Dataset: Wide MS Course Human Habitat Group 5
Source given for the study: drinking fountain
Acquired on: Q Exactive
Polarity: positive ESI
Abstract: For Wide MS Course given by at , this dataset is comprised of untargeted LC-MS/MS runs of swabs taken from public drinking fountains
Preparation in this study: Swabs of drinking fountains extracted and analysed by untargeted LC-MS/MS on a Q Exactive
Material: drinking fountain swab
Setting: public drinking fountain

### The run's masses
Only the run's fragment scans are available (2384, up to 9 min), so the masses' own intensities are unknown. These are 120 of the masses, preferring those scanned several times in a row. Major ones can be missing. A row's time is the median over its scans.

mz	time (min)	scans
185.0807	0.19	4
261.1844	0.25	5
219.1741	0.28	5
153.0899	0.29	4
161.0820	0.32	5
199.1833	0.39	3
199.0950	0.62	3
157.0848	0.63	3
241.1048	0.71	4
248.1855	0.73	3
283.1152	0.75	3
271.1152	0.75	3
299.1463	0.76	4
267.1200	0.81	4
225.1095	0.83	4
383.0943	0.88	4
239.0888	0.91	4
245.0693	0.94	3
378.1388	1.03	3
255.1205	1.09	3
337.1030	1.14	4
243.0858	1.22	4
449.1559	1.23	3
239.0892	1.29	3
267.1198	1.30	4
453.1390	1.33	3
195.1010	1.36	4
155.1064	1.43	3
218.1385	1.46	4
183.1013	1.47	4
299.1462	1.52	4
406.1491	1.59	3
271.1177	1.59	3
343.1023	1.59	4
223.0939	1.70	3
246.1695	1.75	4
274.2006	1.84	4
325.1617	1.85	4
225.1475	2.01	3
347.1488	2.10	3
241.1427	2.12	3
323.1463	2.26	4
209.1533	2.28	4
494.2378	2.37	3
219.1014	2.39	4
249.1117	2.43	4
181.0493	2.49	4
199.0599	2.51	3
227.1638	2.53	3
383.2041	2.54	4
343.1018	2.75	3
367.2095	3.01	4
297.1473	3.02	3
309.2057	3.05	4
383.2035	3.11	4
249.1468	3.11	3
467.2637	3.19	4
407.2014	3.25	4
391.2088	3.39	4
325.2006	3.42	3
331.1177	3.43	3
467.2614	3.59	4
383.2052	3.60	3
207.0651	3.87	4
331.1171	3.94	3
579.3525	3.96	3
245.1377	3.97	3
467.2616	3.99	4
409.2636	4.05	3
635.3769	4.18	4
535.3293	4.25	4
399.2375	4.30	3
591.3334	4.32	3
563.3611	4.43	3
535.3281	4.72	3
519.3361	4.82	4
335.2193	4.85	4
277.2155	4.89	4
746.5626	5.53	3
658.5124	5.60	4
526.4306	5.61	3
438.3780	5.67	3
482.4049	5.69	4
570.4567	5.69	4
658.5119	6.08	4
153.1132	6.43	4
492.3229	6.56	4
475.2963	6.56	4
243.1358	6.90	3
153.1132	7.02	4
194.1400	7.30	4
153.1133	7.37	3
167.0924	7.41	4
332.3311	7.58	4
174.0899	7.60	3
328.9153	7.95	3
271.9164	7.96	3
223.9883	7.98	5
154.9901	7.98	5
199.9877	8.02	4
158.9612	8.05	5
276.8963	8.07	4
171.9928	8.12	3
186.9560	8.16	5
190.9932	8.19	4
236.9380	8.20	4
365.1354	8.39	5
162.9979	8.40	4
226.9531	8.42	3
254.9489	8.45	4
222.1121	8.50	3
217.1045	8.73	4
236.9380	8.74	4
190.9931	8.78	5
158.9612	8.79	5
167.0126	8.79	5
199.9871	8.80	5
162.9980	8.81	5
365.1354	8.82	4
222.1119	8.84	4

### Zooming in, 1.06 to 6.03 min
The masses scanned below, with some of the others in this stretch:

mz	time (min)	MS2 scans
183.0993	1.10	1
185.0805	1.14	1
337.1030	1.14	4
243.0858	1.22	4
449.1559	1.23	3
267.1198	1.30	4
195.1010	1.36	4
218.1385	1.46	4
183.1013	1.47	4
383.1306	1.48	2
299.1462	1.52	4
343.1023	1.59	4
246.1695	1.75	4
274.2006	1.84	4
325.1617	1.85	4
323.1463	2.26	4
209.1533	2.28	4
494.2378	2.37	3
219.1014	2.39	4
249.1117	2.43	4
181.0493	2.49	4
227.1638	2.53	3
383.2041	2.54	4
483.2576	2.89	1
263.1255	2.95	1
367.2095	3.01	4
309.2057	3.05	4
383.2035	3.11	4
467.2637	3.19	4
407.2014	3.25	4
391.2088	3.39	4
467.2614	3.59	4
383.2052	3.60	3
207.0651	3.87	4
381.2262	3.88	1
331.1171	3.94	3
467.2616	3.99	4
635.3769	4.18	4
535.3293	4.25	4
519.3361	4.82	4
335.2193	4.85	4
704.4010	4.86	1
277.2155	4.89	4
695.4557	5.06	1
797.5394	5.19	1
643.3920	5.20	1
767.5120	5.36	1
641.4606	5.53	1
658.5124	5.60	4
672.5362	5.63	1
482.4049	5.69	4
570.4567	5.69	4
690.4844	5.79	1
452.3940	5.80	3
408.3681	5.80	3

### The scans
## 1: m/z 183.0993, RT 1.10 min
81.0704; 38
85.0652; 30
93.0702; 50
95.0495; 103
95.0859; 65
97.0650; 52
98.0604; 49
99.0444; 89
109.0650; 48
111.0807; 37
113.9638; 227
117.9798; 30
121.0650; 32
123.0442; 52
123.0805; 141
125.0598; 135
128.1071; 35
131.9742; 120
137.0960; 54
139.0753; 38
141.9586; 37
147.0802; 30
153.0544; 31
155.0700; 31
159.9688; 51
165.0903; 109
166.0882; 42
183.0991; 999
Precursor ion composition C6H11N6O+; no structure assigned.

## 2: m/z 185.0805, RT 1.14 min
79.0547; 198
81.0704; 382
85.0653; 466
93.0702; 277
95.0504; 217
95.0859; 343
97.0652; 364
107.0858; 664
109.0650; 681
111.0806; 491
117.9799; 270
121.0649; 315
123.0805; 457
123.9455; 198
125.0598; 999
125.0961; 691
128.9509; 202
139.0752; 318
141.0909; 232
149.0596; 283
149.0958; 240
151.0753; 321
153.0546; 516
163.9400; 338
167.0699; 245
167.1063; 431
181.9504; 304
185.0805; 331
C9H13O4+; most likely C9H12O4 as [M+H]+. No structure assigned. (p = 0.82).
Peaks:
79.0547 C6H7+ (C3H6O4 lost)
81.0704 C6H9+ (C3H4O4 lost)
85.0653 C5H9O+ (C4H4O3 lost)
93.0702 C7H9+ (C2H4O4 lost)
95.0859 C7H11+ (C2H2O4 lost)
97.0652 C6H9O+ (C3H4O3 lost)
107.0858 C8H11+ (CH2O4 lost)
109.0650 C7H9O+ (C2H4O3 lost)
111.0806 C7H11O+ (C2H2O3 lost)
121.0649 C8H9O+ (CH2O2 + H2O lost)
125.0598 C7H9O2+ (C2H4O2 lost)
139.0752 C8H11O2+ (CH2O2 lost)
141.0909 C8H13O2+ (CO2 lost)
149.0596 C9H9O2+ (2 H2O lost)
153.0546 C8H9O3+ (CH4O lost)
167.0699 C9H11O3+ (H2O lost)
185.0805 C9H13O4+ precursor

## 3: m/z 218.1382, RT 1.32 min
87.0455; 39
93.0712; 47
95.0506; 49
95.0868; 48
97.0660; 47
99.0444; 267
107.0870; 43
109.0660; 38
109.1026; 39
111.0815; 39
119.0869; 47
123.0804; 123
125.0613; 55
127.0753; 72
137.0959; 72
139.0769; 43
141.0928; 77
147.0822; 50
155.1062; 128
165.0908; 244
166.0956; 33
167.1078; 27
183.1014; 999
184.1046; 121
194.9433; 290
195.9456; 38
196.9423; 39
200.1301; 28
C10H20NO4+; most likely C10H16O4 as [M+NH4]+. No structure assigned. A better scan would help confirm this. (p = 0.92).
Peaks:
99.0444 C5H7O2+ (C5H13NO2 lost)
127.0753 C7H11O2+ (C3H9NO2 lost)
137.0959 C9H13O+
155.1062 C9H15O2+ (CH5NO2 lost)
165.0908 C10H13O2+ (2 H2O + NH3 lost)
183.1014 C10H15O3+ (H2O + NH3 lost)

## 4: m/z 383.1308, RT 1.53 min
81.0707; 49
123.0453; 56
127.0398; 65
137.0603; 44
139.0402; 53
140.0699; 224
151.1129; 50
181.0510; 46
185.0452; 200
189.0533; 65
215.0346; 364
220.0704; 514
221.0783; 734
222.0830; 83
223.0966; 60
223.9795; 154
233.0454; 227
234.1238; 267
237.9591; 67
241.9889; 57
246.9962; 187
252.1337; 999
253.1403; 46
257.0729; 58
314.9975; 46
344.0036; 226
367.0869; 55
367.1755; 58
Mass differences fit C6H10O5 to 221.0783.

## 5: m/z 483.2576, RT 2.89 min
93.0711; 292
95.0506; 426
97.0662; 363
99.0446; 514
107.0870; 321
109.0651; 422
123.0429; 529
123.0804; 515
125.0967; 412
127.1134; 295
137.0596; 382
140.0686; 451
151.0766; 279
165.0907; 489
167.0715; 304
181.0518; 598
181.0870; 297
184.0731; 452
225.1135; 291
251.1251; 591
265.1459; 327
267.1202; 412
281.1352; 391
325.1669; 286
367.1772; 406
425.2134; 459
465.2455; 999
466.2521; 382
Fragments with one fitting formula: 109.0651 C7H9O+, 99.0446 C5H7O2+.

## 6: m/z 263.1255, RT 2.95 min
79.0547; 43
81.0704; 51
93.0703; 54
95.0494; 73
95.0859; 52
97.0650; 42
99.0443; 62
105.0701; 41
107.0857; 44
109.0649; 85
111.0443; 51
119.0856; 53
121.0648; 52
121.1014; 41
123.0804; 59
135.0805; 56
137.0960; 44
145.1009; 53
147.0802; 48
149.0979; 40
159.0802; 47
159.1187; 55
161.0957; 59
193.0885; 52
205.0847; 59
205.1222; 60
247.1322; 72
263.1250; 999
Ion formula probably C13H20NaO4+. This spectrum alone may not be enough to confirm it. (p = 0.65).
Peaks:
79.0547 C6H7+ (C7H13NaO4 lost)
81.0704 C6H9+ (C7H11NaO4 lost)
93.0703 C7H9+ (C6H11NaO4 lost)
95.0494 C6H7O+ (C7H13NaO3 lost)
95.0859 C7H11+ (C6H9NaO4 lost)
97.0650 C6H9O+ (C7H11NaO3 lost)
99.0443 C5H7O2+ (C8H13NaO2 lost)
105.0701 C8H9+ (C5H11NaO4 lost)
107.0857 C8H11+ (C5H9NaO4 lost)
109.0649 C7H9O+ (C6H11NaO3 lost)
111.0443 C6H7O2+ (C7H13NaO2 lost)
119.0856 C9H11+ (C4H9NaO4 lost)
121.0648 C8H9O+ (C5H11NaO3 lost)
137.0960 C9H13O+ (C4H7NaO3 lost)
145.1009 C11H13+
147.0802 C10H11O+
159.0802 C11H11O+
161.0957 C11H13O+
205.1222 C13H17O2+
263.1250 C13H20NaO4+ precursor

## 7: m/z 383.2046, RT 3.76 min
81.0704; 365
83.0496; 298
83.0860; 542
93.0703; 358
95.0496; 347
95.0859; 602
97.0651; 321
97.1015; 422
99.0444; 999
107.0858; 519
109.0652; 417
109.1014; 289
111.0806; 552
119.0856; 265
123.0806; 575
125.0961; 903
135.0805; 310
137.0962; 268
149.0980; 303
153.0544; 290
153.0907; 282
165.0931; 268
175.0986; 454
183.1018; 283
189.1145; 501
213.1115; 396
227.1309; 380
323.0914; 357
Fragments with one fitting formula: 153.0544 C8H9O3+, 137.0962 C9H13O+, 119.0856 C9H11+, 111.0806 C7H11O+, 109.1014 C8H13+, 109.0652 C7H9O+, 107.0858 C8H11+, 99.0444 C5H7O2+, 97.1015 C7H13+, 97.0651 C6H9O+, 95.0859 C7H11+, 95.0496 C6H7O+, 93.0703 C7H9+, 83.0860 C6H11+, 83.0496 C5H7O+, 81.0704 C6H9+. Tentative formulas, best first: C14H32N4O6P+, score 0.10.

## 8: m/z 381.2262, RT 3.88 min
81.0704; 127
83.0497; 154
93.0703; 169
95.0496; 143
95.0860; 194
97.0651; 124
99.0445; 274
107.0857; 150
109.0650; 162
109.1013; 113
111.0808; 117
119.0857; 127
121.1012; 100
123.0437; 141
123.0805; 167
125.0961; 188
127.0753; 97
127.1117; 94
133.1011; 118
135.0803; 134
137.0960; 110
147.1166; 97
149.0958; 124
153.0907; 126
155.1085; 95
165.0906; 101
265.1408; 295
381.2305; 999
Fragments with one fitting formula: 147.1166 C11H15+, 137.0960 C9H13O+, 127.1117 C8H15O+, 127.0753 C7H11O2+, 119.0857 C9H11+, 111.0808 C7H11O+, 109.1013 C8H13+, 109.0650 C7H9O+, 107.0857 C8H11+, 99.0445 C5H7O2+, 97.0651 C6H9O+, 95.0860 C7H11+, 95.0496 C6H7O+, 93.0703 C7H9+, 83.0497 C5H7O+, 81.0704 C6H9+.

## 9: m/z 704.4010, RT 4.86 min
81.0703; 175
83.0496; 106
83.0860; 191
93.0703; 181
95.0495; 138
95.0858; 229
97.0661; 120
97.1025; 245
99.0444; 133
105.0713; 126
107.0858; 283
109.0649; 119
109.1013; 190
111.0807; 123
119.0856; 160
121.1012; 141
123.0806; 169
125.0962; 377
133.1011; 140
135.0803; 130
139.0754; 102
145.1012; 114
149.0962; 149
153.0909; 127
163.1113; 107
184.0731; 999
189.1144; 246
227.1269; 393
Fragments with one fitting formula: 145.1012 C11H13+, 119.0856 C9H11+, 111.0807 C7H11O+, 109.1013 C8H13+, 109.0649 C7H9O+, 107.0858 C8H11+, 99.0444 C5H7O2+, 95.0858 C7H11+, 95.0495 C6H7O+, 93.0703 C7H9+, 83.0860 C6H11+, 83.0496 C5H7O+, 81.0703 C6H9+. Tentative formulas, best first: C38H58NO11+, score 0.10.

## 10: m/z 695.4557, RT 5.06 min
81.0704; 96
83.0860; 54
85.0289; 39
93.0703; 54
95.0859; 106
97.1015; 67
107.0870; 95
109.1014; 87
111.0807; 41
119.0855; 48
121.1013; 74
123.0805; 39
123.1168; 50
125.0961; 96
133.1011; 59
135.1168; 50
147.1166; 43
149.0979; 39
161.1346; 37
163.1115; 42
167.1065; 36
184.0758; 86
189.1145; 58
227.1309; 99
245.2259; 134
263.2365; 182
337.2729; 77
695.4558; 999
Fragments with one fitting formula: 163.1115 C11H15O+, 147.1166 C11H15+, 135.1168 C10H15+, 123.1168 C9H15+, 119.0855 C9H11+, 111.0807 C7H11O+, 109.1014 C8H13+, 97.1015 C7H13+, 95.0859 C7H11+, 93.0703 C7H9+, 85.0289 C4H5O2+, 83.0860 C6H11+, 81.0704 C6H9+.

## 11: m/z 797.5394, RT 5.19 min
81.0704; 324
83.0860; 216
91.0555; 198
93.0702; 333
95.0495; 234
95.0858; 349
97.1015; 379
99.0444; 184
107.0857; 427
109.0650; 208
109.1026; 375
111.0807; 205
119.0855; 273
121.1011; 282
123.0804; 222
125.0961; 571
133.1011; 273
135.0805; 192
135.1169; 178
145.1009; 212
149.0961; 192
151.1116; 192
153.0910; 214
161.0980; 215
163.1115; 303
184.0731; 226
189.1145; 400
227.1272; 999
Fragments with one fitting formula: 163.1115 C11H15O+, 151.1116 C10H15O+, 145.1009 C11H13+, 135.1169 C10H15+, 119.0855 C9H11+, 111.0807 C7H11O+, 109.0650 C7H9O+, 107.0857 C8H11+, 99.0444 C5H7O2+, 97.1015 C7H13+, 95.0858 C7H11+, 95.0495 C6H7O+, 93.0702 C7H9+, 83.0860 C6H11+, 81.0704 C6H9+.

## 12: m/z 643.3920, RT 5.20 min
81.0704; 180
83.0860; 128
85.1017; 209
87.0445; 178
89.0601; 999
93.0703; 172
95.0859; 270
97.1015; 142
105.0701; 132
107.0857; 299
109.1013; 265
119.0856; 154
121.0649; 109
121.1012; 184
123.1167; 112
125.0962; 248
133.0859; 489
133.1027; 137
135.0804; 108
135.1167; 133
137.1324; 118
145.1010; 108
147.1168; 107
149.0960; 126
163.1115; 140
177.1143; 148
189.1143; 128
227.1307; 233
Fragments with one fitting formula: 163.1115 C11H15O+, 147.1168 C11H15+, 145.1010 C11H13+, 137.1324 C10H17+, 135.1167 C10H15+, 123.1167 C9H15+, 121.0649 C8H9O+, 119.0856 C9H11+, 109.1013 C8H13+, 107.0857 C8H11+, 105.0701 C8H9+, 97.1015 C7H13+, 95.0859 C7H11+, 93.0703 C7H9+, 89.0601 C4H9O2+, 87.0445 C4H7O2+, 85.1017 C6H13+, 83.0860 C6H11+, 81.0704 C6H9+.

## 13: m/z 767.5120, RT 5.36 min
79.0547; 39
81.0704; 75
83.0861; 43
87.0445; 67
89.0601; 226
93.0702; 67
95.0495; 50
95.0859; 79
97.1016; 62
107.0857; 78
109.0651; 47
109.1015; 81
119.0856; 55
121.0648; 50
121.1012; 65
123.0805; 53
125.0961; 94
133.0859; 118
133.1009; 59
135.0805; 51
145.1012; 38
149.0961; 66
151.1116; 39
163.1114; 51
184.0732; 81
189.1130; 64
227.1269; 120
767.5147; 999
Fragments with one fitting formula: 163.1114 C11H15O+, 151.1116 C10H15O+, 145.1012 C11H13+, 121.0648 C8H9O+, 119.0856 C9H11+, 109.1015 C8H13+, 109.0651 C7H9O+, 107.0857 C8H11+, 97.1016 C7H13+, 95.0859 C7H11+, 95.0495 C6H7O+, 93.0702 C7H9+, 89.0601 C4H9O2+, 87.0445 C4H7O2+, 83.0861 C6H11+, 81.0704 C6H9+, 79.0547 C6H7+.

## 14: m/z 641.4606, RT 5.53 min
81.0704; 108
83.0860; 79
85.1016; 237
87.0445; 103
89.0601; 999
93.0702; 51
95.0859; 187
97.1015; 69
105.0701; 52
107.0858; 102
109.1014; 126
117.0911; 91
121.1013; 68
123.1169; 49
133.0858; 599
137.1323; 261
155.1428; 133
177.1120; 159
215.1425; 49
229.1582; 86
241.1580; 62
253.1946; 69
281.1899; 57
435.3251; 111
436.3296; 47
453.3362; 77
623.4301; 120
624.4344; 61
Tentative formulas, best first: C36H65O9+, score 0.82. Top candidate: [M+H]+ of C36H64O9. Under C36H65O9+: assigned ions: 281.1899 C20H25O+, 253.1946 C19H25+, 241.1580 C17H21O+, 229.1582 C16H21O+, 215.1425 C15H19O+, 155.1428 C10H19O+, 137.1323 C10H17+, 123.1169 C9H15+, 117.0911 C6H13O2+, 109.1014 C8H13+, 107.0858 C8H11+, 105.0701 C8H9+, 97.1015 C7H13+, 95.0859 C7H11+, 93.0702 C7H9+, 87.0445 C4H7O2+, 85.1016 C6H13+, 83.0860 C6H11+, 81.0704 C6H9+.

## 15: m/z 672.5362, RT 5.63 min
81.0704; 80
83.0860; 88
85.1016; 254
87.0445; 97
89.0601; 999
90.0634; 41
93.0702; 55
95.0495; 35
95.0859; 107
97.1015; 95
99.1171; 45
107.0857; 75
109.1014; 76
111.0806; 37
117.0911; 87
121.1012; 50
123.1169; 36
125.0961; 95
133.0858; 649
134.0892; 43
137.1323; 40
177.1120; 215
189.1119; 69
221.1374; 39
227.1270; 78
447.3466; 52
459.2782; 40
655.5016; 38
Fragments with one fitting formula: 117.0911 C6H13O2+, 109.1014 C8H13+, 107.0857 C8H11+, 97.1015 C7H13+, 95.0859 C7H11+, 93.0702 C7H9+, 89.0601 C4H9O2+, 87.0445 C4H7O2+, 85.1016 C6H13+, 83.0860 C6H11+, 81.0704 C6H9+.

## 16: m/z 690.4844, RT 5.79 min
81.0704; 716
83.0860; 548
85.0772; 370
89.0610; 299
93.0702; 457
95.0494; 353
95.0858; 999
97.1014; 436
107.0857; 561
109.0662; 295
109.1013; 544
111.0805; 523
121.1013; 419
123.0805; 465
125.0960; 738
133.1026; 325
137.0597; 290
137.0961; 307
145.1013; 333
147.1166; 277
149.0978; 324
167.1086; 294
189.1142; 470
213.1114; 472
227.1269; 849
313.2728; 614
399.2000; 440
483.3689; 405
Fragments with one fitting formula: 147.1166 C11H15+, 145.1013 C11H13+, 137.0961 C9H13O+, 111.0805 C7H11O+, 109.1013 C8H13+, 107.0857 C8H11+, 97.1014 C7H13+, 95.0858 C7H11+, 95.0494 C6H7O+, 93.0702 C7H9+, 83.0860 C6H11+, 81.0704 C6H9+.

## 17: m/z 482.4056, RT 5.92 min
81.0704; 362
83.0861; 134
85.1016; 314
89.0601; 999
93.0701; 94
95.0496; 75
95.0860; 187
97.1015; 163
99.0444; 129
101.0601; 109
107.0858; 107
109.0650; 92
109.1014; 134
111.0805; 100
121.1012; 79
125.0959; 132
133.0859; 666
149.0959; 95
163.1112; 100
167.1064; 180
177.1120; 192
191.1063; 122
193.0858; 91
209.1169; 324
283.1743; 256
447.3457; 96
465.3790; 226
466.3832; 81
C25H56NO7+; most likely C25H52O7 as [M+NH4]+. No structure assigned. (p = 0.91). Likely class: Organooxygen compounds. A better scan would help confirm this.
Peaks:
81.0704 C6H9+
83.0861 C6H11+
85.1016 C6H13+
93.0701 C7H9+
95.0496 C6H7O+
95.0860 C7H11+
97.1015 C7H13+
99.0444 C5H7O2+
101.0601 C5H9O2+
107.0858 C8H11+
109.0650 C7H9O+
109.1014 C8H13+
111.0805 C7H11O+
163.1112 C11H15O+
167.1064 C10H15O2+
191.1063 C12H15O2+
209.1169 C12H17O3+
283.1743 C12H27O7+ (C13H29N lost)
465.3790 C25H53O7+ (NH3 lost)

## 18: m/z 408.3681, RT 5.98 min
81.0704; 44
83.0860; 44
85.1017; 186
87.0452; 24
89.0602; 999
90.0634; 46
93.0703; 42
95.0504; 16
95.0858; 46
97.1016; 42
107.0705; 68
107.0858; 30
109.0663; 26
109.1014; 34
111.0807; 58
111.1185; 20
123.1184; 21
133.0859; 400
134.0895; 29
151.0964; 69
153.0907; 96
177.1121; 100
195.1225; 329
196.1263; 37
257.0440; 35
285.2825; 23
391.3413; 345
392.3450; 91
[M+NH4]+ of C22H46O5; a weak lead is 2-[2-[2-(2-tetradecoxyethoxy)ethoxy]ethoxy]ethanol, CCCCCCCCCCCCCCOCCOCCOCCOCCO or something close to it. (p = 0.69). Likely class: Organooxygen compounds.
Peaks:
81.0704 C6H9+
83.0860 C6H11+
85.1017 C6H13+
93.0703 C7H9+
95.0858 C7H11+
97.1016 C7H13+
107.0705 C4H11O3+
111.0807 C7H11O+
151.0964 C6H15O4+
195.1225 C8H19O5+
391.3413 C22H47O5+ (NH3 lost)

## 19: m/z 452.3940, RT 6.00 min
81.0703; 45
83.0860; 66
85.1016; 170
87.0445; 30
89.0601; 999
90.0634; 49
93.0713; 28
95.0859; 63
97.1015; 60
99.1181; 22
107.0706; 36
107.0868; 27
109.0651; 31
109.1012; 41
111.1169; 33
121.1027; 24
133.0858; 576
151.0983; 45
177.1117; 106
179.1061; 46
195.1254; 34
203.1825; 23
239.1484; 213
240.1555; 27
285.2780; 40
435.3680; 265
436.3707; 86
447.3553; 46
[M+NH4]+ of C24H50O6; a weak lead is CCCCCCCCCCCCCCOCCOCCOCCOCCOCCO or something close to it. (p = 0.53). Likely class: Organooxygen compounds.
Peaks:
81.0703 C6H9+
83.0860 C6H11+
85.1016 C6H13+
95.0859 C7H11+
97.1015 C7H13+
109.1012 C8H13+
179.1061 C11H15O2+
239.1484 C10H23O6+
435.3680 C24H51O6+ (NH3 lost)

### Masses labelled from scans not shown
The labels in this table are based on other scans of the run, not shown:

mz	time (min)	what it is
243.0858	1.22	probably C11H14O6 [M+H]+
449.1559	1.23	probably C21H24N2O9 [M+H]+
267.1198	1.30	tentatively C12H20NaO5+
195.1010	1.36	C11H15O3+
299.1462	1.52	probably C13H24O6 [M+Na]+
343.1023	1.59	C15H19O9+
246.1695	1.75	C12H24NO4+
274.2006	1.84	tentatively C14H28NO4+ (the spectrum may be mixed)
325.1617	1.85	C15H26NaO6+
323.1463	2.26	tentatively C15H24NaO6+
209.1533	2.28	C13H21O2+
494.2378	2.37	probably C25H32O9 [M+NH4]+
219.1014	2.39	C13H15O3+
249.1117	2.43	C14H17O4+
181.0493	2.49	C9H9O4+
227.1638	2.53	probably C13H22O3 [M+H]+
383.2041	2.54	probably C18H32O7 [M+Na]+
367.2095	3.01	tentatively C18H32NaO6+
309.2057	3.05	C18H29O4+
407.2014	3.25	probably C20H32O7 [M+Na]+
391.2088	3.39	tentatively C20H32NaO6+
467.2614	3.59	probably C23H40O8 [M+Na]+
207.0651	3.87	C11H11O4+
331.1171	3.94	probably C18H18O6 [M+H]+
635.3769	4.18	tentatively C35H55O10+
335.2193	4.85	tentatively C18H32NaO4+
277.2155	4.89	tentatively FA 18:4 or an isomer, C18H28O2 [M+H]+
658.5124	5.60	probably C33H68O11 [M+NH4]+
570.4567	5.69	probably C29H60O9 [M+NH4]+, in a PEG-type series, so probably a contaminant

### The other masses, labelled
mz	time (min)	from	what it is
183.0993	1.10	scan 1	C6H11N6O+
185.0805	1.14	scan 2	probably C9H12O4 [M+H]+
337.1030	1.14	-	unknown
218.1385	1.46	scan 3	probably C10H16O4 [M+NH4]+
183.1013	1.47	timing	probably [M+H-H2O]+ of the molecule that gives 218.1385 (C10H16O4)
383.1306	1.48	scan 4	unknown
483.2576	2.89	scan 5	unknown
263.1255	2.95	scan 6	tentatively C13H20NaO4+
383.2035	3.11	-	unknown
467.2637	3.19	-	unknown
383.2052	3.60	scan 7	unknown
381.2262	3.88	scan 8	unknown
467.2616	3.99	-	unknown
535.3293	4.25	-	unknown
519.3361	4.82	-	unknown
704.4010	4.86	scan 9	unknown
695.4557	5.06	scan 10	unknown
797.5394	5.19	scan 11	unknown
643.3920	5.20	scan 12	unknown
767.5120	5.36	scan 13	unknown
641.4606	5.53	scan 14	unknown
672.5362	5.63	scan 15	unknown
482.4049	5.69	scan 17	probably C25H52O7 [M+NH4]+, in a PEG-type series, so probably a contaminant
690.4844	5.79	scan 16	unknown
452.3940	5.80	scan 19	tentatively CCCCCCCCCCCCCCOCCOCCOCCOCCOCCO or an isomer, C24H50O6 [M+NH4]+, usually a lab contaminant
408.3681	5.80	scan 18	tentatively 2-[2-[2-(2-tetradecoxyethoxy)ethoxy]ethoxy]ethanol or an isomer, C22H46O5 [M+NH4]+, usually a lab contaminant

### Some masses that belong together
- At 1.46 min, 2 masses probably come from one molecule, C10H16O4: 218.1385 [M+NH4]+ and 183.1013 [M+H-H2O]+.